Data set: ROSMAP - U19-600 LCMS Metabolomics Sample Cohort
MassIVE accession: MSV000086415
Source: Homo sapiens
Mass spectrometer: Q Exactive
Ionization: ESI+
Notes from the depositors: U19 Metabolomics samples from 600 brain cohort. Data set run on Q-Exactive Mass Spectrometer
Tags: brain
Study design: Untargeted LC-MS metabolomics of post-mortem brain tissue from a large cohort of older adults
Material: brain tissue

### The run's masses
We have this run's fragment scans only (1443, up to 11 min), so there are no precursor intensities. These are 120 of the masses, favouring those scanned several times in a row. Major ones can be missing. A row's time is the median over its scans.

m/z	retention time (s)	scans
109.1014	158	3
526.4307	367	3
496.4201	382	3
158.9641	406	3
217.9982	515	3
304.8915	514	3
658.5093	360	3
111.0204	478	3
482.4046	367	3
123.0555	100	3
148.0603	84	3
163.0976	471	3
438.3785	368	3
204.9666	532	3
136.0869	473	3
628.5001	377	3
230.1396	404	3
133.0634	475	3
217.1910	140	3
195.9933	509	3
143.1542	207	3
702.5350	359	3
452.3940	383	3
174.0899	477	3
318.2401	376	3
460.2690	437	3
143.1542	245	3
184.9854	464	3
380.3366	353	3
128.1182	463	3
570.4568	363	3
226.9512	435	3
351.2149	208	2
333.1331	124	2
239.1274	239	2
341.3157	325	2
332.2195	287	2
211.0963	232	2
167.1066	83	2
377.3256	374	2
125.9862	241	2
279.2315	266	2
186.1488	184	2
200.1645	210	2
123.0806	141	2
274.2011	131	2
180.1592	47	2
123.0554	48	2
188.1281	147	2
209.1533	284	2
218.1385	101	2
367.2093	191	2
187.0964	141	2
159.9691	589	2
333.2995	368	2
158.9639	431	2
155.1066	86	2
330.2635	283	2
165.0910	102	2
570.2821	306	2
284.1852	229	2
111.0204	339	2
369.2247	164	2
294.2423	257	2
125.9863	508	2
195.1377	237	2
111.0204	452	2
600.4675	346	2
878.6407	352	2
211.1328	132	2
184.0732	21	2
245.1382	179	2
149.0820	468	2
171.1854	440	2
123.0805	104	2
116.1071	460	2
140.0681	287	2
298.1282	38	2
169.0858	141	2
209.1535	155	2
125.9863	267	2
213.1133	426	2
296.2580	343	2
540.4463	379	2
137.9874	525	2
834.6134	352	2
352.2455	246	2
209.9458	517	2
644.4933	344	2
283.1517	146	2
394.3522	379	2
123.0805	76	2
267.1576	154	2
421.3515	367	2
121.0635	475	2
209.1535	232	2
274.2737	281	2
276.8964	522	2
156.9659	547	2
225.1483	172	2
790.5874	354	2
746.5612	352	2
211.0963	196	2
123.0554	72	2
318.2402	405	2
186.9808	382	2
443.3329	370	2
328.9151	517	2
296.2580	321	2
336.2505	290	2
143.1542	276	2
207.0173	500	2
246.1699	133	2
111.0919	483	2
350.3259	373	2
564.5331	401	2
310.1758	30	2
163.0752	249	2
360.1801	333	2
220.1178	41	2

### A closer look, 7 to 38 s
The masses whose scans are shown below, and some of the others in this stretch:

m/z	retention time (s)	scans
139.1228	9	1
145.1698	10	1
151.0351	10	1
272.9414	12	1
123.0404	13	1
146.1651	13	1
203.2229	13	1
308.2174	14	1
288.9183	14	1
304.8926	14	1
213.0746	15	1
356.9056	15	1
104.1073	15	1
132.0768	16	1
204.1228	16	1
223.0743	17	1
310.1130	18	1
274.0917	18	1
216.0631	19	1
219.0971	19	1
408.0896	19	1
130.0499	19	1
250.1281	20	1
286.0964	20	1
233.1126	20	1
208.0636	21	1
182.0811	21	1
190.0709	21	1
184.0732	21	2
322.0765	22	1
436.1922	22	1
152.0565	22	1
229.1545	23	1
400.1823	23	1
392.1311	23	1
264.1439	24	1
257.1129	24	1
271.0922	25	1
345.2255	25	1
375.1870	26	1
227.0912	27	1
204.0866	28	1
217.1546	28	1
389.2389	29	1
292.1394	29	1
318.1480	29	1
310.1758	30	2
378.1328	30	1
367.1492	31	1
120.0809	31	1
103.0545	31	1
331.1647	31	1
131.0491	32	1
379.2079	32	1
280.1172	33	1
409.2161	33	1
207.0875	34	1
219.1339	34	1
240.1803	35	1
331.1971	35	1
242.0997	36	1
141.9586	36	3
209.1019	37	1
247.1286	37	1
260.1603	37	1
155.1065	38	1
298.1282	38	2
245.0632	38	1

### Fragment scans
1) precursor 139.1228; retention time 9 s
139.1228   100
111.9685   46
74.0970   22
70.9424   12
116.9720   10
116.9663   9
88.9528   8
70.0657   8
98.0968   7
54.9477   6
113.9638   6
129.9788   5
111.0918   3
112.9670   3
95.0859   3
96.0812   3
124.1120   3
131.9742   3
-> Ion formula probably C8H15N2+. This ion alone may not settle the call.

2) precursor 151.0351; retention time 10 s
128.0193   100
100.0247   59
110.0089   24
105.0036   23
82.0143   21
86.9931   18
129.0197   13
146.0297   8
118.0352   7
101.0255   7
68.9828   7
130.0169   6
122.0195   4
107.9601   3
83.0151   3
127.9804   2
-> Reads as magnesium adduct ion (MgC5H7N2O2+).

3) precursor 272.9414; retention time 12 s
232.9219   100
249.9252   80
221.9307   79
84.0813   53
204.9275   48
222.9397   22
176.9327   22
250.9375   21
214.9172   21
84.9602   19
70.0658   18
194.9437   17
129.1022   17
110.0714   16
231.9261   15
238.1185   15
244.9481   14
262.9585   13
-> Reads as inorganic or metal-containing ion.

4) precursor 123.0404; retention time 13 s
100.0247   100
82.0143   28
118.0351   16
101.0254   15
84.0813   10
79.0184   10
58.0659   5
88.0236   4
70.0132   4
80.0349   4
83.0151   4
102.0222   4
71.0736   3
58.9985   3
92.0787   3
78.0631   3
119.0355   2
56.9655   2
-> Reads as magnesium adduct ion (MgC4H7N2O+).

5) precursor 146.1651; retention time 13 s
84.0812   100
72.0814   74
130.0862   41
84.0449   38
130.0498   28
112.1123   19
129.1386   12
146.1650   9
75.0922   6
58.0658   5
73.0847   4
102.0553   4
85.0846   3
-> Ion formula C7H20N3+; adduct and structure open. Some main peaks are unassigned, so the spectrum may be mixed.

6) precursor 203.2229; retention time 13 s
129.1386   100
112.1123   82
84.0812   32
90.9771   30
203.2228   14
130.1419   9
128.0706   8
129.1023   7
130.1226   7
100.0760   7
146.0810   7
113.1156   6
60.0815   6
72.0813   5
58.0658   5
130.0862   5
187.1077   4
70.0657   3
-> Likely Spermine, NCCCNCCCCNCCCN (C10H26N4, [M+H]+). Likely class: Organonitrogen compounds. This scan alone may not settle the call.
Candidates for C10H26N4 [M+H]+, with the chance of each: Spermine, NCCCNCCCCNCCCN: 79%; something else: 21%
Annotated peaks: 58.0658 C3H8N+; 60.0815 C3H10N+; 72.0813 C4H10N+; 84.0812 C5H10N+; 129.1386 C7H17N2+ (piece *CCCCNCCCN); 203.2228 C10H27N4+ (precursor)

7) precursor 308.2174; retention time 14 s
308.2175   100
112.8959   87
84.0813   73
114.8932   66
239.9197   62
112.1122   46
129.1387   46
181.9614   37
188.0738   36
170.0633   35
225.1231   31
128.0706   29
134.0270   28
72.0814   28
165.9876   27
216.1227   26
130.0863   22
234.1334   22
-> Ion formula probably C13H30N3O5+. Some main peaks are unassigned, so the spectrum may be mixed.

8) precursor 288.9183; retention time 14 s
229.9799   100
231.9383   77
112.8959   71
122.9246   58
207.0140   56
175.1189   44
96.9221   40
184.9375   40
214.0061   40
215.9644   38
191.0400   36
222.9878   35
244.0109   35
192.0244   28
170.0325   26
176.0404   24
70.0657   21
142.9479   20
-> Reads as inorganic or metal-containing ion. This scan alone may not settle the call.

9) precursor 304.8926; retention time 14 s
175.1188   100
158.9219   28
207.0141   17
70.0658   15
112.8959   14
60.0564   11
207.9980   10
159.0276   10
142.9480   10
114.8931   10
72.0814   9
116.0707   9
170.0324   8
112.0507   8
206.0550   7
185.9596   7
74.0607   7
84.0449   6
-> Reads as inorganic or metal-containing ion. This scan alone may not settle the call.

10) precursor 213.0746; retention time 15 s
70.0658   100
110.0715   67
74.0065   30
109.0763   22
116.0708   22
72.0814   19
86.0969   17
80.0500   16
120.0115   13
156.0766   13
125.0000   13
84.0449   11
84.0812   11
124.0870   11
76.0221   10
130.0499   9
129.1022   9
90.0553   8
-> Tentatively Arginine, NC(N)=NCCCC(N)C(=O)O (C6H14N4O2, [M+K]+). This scan alone may not settle the call.
Candidates for C6H14N4O2 [M+K]+, with the chance of each: Arginine, NC(N)=NCCCC(N)C(=O)O: 53%; something else: 47%
Annotated peaks: 70.0658 C4H8N+; 72.0814 C4H10N+; 80.0500 C5H6N+; 84.0449 C4H6NO+; 84.0812 C5H10N+; 86.0969 C5H12N+; 90.0553 C3H8NO2+; 109.0763 C6H9N2+; 110.0715 C5H8N3+; 116.0708 C5H10NO2+ (loss of CH4KN3); 124.0870 C6H10N3+; 125.0000 C4H6KO2+ (loss of C2H8N4); 129.1022 C6H13N2O+ (loss of HKN2O); 156.0766 C6H10N3O2+

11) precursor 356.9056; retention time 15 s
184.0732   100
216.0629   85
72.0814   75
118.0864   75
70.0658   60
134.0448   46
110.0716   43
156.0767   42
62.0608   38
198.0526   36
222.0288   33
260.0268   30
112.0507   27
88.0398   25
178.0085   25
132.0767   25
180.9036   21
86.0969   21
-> Reads as inorganic or metal-containing ion. This scan alone may not settle the call.

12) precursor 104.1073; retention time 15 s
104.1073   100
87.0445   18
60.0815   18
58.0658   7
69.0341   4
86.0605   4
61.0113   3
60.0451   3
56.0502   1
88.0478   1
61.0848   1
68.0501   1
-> Ion formula C5H14NO+; adduct and structure open.

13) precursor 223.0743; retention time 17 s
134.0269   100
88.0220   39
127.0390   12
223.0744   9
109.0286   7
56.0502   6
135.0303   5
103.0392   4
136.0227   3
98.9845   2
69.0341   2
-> Likely Cystathionine, NC(CCSCC(N)C(=O)O)C(=O)O (C7H14N2O4S, [M+H]+). Likely class: Carboxylic acids and derivatives.
Candidates for C7H14N2O4S [M+H]+, with the chance of each: Cystathionine, NC(CCSCC(N)C(=O)O)C(=O)O: 83%; something else: 17%
Annotated peaks: 56.0502 C3H6N+; 88.0220 C3H6NS+; 103.0392 C4H7O3+; 109.0286 C6H5O2+; 127.0390 C6H7O3+; 134.0269 C4H8NO2S+ (loss of C3H7NO2); 223.0744 C7H15N2O4S+ (precursor)

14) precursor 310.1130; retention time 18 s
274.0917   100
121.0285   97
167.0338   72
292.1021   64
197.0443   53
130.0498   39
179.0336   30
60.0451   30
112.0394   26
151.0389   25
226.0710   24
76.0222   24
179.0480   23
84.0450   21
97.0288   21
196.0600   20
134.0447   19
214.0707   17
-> Tentatively N-acetylneuraminate, CC(=O)NC1C(O)CC(O)(C(=O)O)OC1C(O)C(O)CO (C11H19NO9, [M+H]+). Likely class: Organooxygen compounds.
Candidates for C11H19NO9 [M+H]+, with the chance of each: N-acetylneuraminate, CC(=O)NC1C(O)CC(O)(C(=O)O)OC1C(O)C(O)CO: 62%; Aceneuramic acid, CC(=O)NC(C(O)CC(=O)C(=O)O)C(O)C(O)C(O)CO: 8%; CC(=O)NC(C(O)C(O)CO)C1OC(O)(C(=O)O)CC1O: 4%; CC(=O)NC1C(O)CC2(OC1C(O)C(O)CO)OC2(O)O: 3%; something else: 23%
Annotated peaks: 60.0451 C2H6NO+; 84.0450 C4H6NO+; 97.0288 C5H5O2+; 112.0394 C5H6NO2+; 121.0285 C7H5O2+; 130.0498 C5H8NO3+; 134.0447 C4H8NO4+; 151.0389 C8H7O3+; 167.0338 C8H7O4+; 179.0336 C9H7O4+; 196.0600 C9H10NO4+; 197.0443 C9H9O5+; 214.0707 C9H12NO5+; 226.0710 C10H12NO5+; 274.0917 C11H16NO7+ (loss of 2 H2O)

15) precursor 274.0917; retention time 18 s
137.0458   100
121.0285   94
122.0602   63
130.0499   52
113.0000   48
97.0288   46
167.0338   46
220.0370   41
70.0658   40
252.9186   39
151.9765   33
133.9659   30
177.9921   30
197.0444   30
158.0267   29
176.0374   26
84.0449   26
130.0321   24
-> Ion formula probably C11H16NO7+.
Annotated peaks: 70.0658 C4H8N+; 84.0449 C4H6NO+; 97.0288 C5H5O2+; 121.0285 C7H5O2+; 122.0602 C7H8NO+; 130.0499 C5H8NO3+; 167.0338 C8H7O4+; 197.0444 C9H9O5+ (loss of C2H7NO2); 220.0370 C11H8O5+•

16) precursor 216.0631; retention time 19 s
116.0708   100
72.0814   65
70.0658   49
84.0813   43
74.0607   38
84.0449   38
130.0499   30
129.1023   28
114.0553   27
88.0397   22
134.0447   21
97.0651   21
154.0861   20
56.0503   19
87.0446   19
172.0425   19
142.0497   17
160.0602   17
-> Likely glycerol-3-phosphoethanolamine, NCCOP(=O)(O)OCC(O)CO (C5H14NO6P, [M+H]+). This scan alone may not settle the call.
Candidates for C5H14NO6P [M+H]+, with the chance of each: glycerol-3-phosphoethanolamine, NCCOP(=O)(O)OCC(O)CO: 82%; something else: 18%
Annotated peaks: 56.0503 C3H6N+; 70.0658 C4H8N+; 72.0814 C4H10N+; 74.0607 C3H8NO+; 84.0449 C4H6NO+; 84.0813 C5H10N+; 87.0446 C4H7O2+; 88.0397 C3H6NO2+; 114.0553 C5H8NO2+; 116.0708 C5H10NO2+; 130.0499 C5H8NO3+

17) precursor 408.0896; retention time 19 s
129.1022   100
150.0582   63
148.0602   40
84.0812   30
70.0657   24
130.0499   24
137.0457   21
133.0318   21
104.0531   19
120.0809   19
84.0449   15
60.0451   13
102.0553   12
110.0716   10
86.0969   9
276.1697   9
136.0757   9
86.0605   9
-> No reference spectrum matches. No formula scored well. Low-mass fragments fit 137.0457 C5H5N4O+, 136.0757 C8H10NO+, 130.0499 C5H8NO3+, 129.1022 C6H13N2O+, 120.0809 C8H10N+, 110.0716 C5H8N3+, 102.0553 C4H8NO2+, 86.0969 C5H12N+, 86.0605 C4H8NO+, 84.0812 C5H10N+, 84.0449 C4H6NO+. Possible markers: 120.0809 (phenylalanine immonium), 84.0812 (lysine or pipecolate immonium).

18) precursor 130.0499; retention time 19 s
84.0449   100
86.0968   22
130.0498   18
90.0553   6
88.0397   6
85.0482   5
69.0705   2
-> [M+H]+ of C5H7NO3; probably Pyroglutamic acid, O=C1CCC(C(=O)O)N1 or a near isomer. Likely class: Carboxylic acids and derivatives.
Candidates for C5H7NO3 [M+H]+, with the chance of each: Pyroglutamic acid, O=C1CCC(C(=O)O)N1: 38%; 4-hydroxy-2,3-dihydro-1H-pyrrole-2-carboxylic acid, O=C(O)C1CC(O)=CN1: 3%; something else: 59%
Annotated peaks: 84.0449 C4H6NO+ (loss of CH2O2); 88.0397 C3H6NO2+ (loss of C2H2O); 130.0498 C5H8NO3+ (precursor)

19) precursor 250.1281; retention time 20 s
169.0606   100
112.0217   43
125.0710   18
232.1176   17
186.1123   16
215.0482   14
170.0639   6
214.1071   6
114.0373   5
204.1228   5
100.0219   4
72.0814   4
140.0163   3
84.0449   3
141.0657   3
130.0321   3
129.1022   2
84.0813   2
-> Ion formula probably C10H20NO6+. Some main peaks are unassigned, so the spectrum may be mixed.

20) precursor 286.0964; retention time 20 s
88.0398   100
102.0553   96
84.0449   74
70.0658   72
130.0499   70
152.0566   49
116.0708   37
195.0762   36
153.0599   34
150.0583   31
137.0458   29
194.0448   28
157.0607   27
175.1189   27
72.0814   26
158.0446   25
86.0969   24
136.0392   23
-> Ion formula probably C10H16N5O3S+. This ion alone may not settle the call.
Annotated peaks: 70.0658 C4H8N+; 72.0814 C4H10N+; 84.0449 C4H6NO+; 86.0969 C5H12N+; 88.0398 C3H6NO2+; 102.0553 C4H8NO2+; 116.0708 C5H10NO2+; 130.0499 C5H8NO3+; 136.0392 C7H6NO2+; 137.0458 C5H5N4O+; 150.0583 C5H12NO2S+; 152.0566 C5H6N5O+; 157.0607 C6H9N2O3+; 158.0446 C4H6N4O3+•; 195.0762 C9H11N2O3+ (loss of CH5N3S)

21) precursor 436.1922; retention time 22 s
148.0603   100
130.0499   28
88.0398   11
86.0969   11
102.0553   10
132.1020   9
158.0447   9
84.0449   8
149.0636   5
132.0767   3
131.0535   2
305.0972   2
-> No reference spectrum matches. Formula candidates: C17H30N3O10+ 0.83. Top candidate: [M+H]+ of C17H29N3O10. Assuming C17H30N3O10+: peaks explained: 158.0447 C6H8NO4+, 148.0603 C5H10NO4+, 132.1020 C6H14NO2+, 130.0499 C5H8NO3+, 102.0553 C4H8NO2+, 88.0398 C3H6NO2+, 86.0969 C5H12N+, 84.0449 C4H6NO+.

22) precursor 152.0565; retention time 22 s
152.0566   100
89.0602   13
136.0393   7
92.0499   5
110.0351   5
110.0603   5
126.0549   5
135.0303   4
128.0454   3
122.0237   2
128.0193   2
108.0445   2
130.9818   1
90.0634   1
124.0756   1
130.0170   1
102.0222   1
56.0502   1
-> Ion formula C5H6N5O+; adduct and structure open.

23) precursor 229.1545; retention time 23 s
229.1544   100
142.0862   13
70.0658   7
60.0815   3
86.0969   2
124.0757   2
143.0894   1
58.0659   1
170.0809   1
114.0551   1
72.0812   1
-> Likely Tmap, CC(C(=O)N1CCCC1C(=O)[O-])[N+](C)(C)C (C11H21N2O3, [M]+). Likely class: Carboxylic acids and derivatives.
Candidates for C11H20N2O3 [M]+, with the chance of each: Tmap, CC(C(=O)N1CCCC1C(=O)[O-])[N+](C)(C)C: 70%; something else: 30%
Annotated peaks: 58.0659 C3H8N+; 60.0815 C3H10N+ protonated trimethylamine; 70.0658 C4H8N+ pyrrolinium (proline/pyrrolidine immonium); 72.0812 C4H10N+; 86.0969 C5H12N+; 114.0551 C5H8NO2+; 124.0757 C7H10NO+; 142.0862 C7H12NO2+ (loss of C4H9NO); 170.0809 C8H12NO3+ (loss of C3H9N); 229.1544 C11H21N2O3+ (precursor)

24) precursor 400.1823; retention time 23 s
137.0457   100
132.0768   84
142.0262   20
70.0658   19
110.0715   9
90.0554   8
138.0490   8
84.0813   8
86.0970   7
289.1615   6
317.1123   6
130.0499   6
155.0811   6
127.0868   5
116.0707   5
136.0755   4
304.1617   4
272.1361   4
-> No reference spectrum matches. Formula candidates: C16H26N5O7+ 0.13. Low-mass fragments fit 137.0457 C5H5N4O+, 130.0499 C5H8NO3+, 127.0868 C6H11N2O+, 110.0715 C5H8N3+, 90.0554 C3H8NO2+, 86.0970 C5H12N+, 84.0813 C5H10N+.

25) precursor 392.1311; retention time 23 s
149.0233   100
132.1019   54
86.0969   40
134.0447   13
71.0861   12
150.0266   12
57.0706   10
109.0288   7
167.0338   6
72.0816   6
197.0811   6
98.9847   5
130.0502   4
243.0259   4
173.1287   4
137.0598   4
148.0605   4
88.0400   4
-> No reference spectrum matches. Formula candidates: C17H23NNaO8+ 0.29; C14H27KNO9+ 0.21. Low-mass fragments fit 149.0233 C8H5O3+, 132.1019 C6H14NO2+, 109.0288 C6H5O2+, 86.0969 C5H12N+, 71.0861 C5H11+. Possible markers: 149.0233 (phthalate), 86.0969 (leucine or isoleucine immonium).

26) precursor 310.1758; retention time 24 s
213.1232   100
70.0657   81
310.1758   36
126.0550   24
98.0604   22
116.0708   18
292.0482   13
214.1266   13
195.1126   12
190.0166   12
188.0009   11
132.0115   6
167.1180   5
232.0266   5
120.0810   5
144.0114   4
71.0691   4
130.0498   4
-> [M+H]+ of C15H23N3O4; probably Pro-Pro-Pro, O=C(O)C1CCCN1C(=O)C1CCCN1C(=O)C1CCCN1 or a near isomer. Likely class: Polypeptides.
Annotated peaks: 70.0657 C4H8N+; 98.0604 C5H8NO+; 116.0708 C5H10NO2+; 120.0810 C8H10N+; 126.0550 C6H8NO2+; 167.1180 C9H15N2O+; 195.1126 C10H15N2O2+; 213.1232 C10H17N2O3+ (loss of C5H7NO); 310.1758 C15H24N3O4+ (precursor)

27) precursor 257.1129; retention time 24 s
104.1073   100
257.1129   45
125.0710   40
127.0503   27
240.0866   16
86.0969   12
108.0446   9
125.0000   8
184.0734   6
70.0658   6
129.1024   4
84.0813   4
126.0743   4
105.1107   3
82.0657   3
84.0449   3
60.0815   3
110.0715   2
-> Tentatively 1-(beta-Ribofuranosyl)-1,4-dihydronicotinamide, NC(=O)C1=CN(C2OC(CO)C(O)C2O)C=CC1 (C11H16N2O5, [M+H]+).
Candidates for C11H16N2O5 [M+H]+, with the chance of each: 1-(beta-Ribofuranosyl)-1,4-dihydronicotinamide, NC(=O)C1=CN(C2OC(CO)C(O)C2O)C=CC1: 61%; something else: 39%
Annotated peaks: 70.0658 C4H8N+; 86.0969 C5H12N+; 104.1073 C5H14NO+; 108.0446 C6H6NO+; 125.0710 C6H9N2O+; 127.0503 C5H7N2O2+; 129.1024 C6H13N2O+; 240.0866 C11H14NO5+ (loss of NH3); 257.1129 C11H17N2O5+ (precursor)

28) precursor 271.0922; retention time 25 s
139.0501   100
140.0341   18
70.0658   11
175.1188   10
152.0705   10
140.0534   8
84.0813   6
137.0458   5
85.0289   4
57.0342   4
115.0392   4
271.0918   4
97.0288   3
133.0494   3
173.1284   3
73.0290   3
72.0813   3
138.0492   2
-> C11H15N2O6+; most likely C11H14N2O6 as [M+H]+. No structure assigned.
Candidates for C11H14N2O6 [M+H]+, with the chance of each: 1 Beta-ribofuranosylpyridin-4-one 3-carboxamide, NC(=O)c1cn(C2OC(CO)C(O)C2O)ccc1=O: 13%; something else: 87%
Annotated peaks: 70.0658 C4H8N+; 84.0813 C5H10N+; 139.0501 C6H7N2O2+; 140.0341 C6H6NO3+; 152.0705 C8H10NO2+; 271.0918 C11H15N2O6+ (precursor)

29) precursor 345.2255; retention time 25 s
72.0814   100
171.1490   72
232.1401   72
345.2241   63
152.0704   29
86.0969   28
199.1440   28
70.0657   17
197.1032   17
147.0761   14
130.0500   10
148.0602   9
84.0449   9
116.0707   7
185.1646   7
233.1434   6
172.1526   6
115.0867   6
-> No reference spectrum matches. No formula scored well. Low-mass fragments fit 171.1490 C9H19N2O+, 152.0704 C8H10NO2+, 130.0500 C5H8NO3+, 116.0707 C5H10NO2+, 115.0867 C5H11N2O+, 86.0969 C5H12N+, 84.0449 C4H6NO+, 72.0814 C4H10N+, 70.0657 C4H8N+. Possible markers: 86.0969 (leucine or isoleucine immonium), 70.0657 (proline immonium).

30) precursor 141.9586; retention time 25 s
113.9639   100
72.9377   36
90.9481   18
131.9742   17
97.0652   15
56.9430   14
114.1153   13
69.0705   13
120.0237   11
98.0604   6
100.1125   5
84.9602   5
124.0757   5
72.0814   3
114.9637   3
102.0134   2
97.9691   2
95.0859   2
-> Reads as inorganic or metal-containing ion.

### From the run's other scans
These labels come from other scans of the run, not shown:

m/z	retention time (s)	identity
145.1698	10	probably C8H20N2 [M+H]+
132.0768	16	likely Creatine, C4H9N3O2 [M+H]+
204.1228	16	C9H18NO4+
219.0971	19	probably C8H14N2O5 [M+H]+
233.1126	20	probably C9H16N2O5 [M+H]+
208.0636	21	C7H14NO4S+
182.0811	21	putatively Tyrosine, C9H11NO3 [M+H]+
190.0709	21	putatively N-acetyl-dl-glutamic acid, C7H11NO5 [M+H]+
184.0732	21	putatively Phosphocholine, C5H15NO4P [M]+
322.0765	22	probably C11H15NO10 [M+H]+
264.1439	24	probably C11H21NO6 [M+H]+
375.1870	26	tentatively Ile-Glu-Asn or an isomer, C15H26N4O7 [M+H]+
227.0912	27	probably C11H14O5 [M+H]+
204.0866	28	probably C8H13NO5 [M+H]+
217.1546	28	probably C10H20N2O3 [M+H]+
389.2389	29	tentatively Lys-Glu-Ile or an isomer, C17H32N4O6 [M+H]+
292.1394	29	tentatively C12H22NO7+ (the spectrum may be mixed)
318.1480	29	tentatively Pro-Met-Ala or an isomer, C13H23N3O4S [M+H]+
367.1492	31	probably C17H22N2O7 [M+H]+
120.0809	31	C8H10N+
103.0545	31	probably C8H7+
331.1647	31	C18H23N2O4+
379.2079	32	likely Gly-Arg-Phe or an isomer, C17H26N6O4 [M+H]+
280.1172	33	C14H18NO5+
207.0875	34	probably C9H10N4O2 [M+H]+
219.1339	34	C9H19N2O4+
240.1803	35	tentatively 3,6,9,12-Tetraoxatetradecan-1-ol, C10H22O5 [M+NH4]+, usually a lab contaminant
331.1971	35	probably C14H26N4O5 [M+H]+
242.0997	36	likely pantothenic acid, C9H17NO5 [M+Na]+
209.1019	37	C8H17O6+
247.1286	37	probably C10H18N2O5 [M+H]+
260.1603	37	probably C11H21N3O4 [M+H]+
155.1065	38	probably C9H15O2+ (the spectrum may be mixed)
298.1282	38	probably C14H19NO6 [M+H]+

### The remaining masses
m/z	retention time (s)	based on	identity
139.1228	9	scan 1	tentatively C8H15N2+
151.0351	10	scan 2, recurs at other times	probably a magnesium adduct ion (perhaps background, or a peak's tail)
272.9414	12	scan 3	probably an inorganic or metal-containing ion
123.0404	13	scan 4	probably a magnesium adduct ion
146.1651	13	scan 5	probably C7H20N3+ (the spectrum may be mixed)
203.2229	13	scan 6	likely Spermine, C10H26N4 [M+H]+
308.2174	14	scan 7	tentatively C13H30N3O5+ (the spectrum may be mixed)
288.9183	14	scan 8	probably an inorganic or metal-containing ion
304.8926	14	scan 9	probably an inorganic or metal-containing ion
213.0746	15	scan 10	tentatively Arginine, C6H14N4O2 [M+K]+
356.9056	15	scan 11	probably an inorganic or metal-containing ion
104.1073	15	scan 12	probably C5H14NO+
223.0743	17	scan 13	likely Cystathionine, C7H14N2O4S [M+H]+
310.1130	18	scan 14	tentatively N-acetylneuraminate, C11H19NO9 [M+H]+
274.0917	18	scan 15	tentatively C11H16NO7+
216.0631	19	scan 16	likely glycerol-3-phosphoethanolamine, C5H14NO6P [M+H]+
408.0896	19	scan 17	unknown
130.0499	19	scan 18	likely Pyroglutamic acid or an isomer, C5H7NO3 [M+H]+
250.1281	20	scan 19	tentatively C10H20NO6+ (the spectrum may be mixed)
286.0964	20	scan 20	tentatively C10H16N5O3S+
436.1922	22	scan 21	unknown
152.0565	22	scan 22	probably C5H6N5O+
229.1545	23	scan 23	likely Tmap, C11H21N2O3 [M]+
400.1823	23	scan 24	unknown
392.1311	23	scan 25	unknown
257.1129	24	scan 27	tentatively 1-(beta-Ribofuranosyl)-1,4-dihydronicotinamide, C11H16N2O5 [M+H]+
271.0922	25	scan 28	probably C11H14N2O6 [M+H]+
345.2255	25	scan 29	unknown
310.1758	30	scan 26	likely Pro-Pro-Pro or an isomer, C15H23N3O4 [M+H]+
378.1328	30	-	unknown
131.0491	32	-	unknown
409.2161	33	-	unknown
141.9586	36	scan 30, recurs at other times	probably an inorganic or metal-containing ion (perhaps background, or a peak's tail)
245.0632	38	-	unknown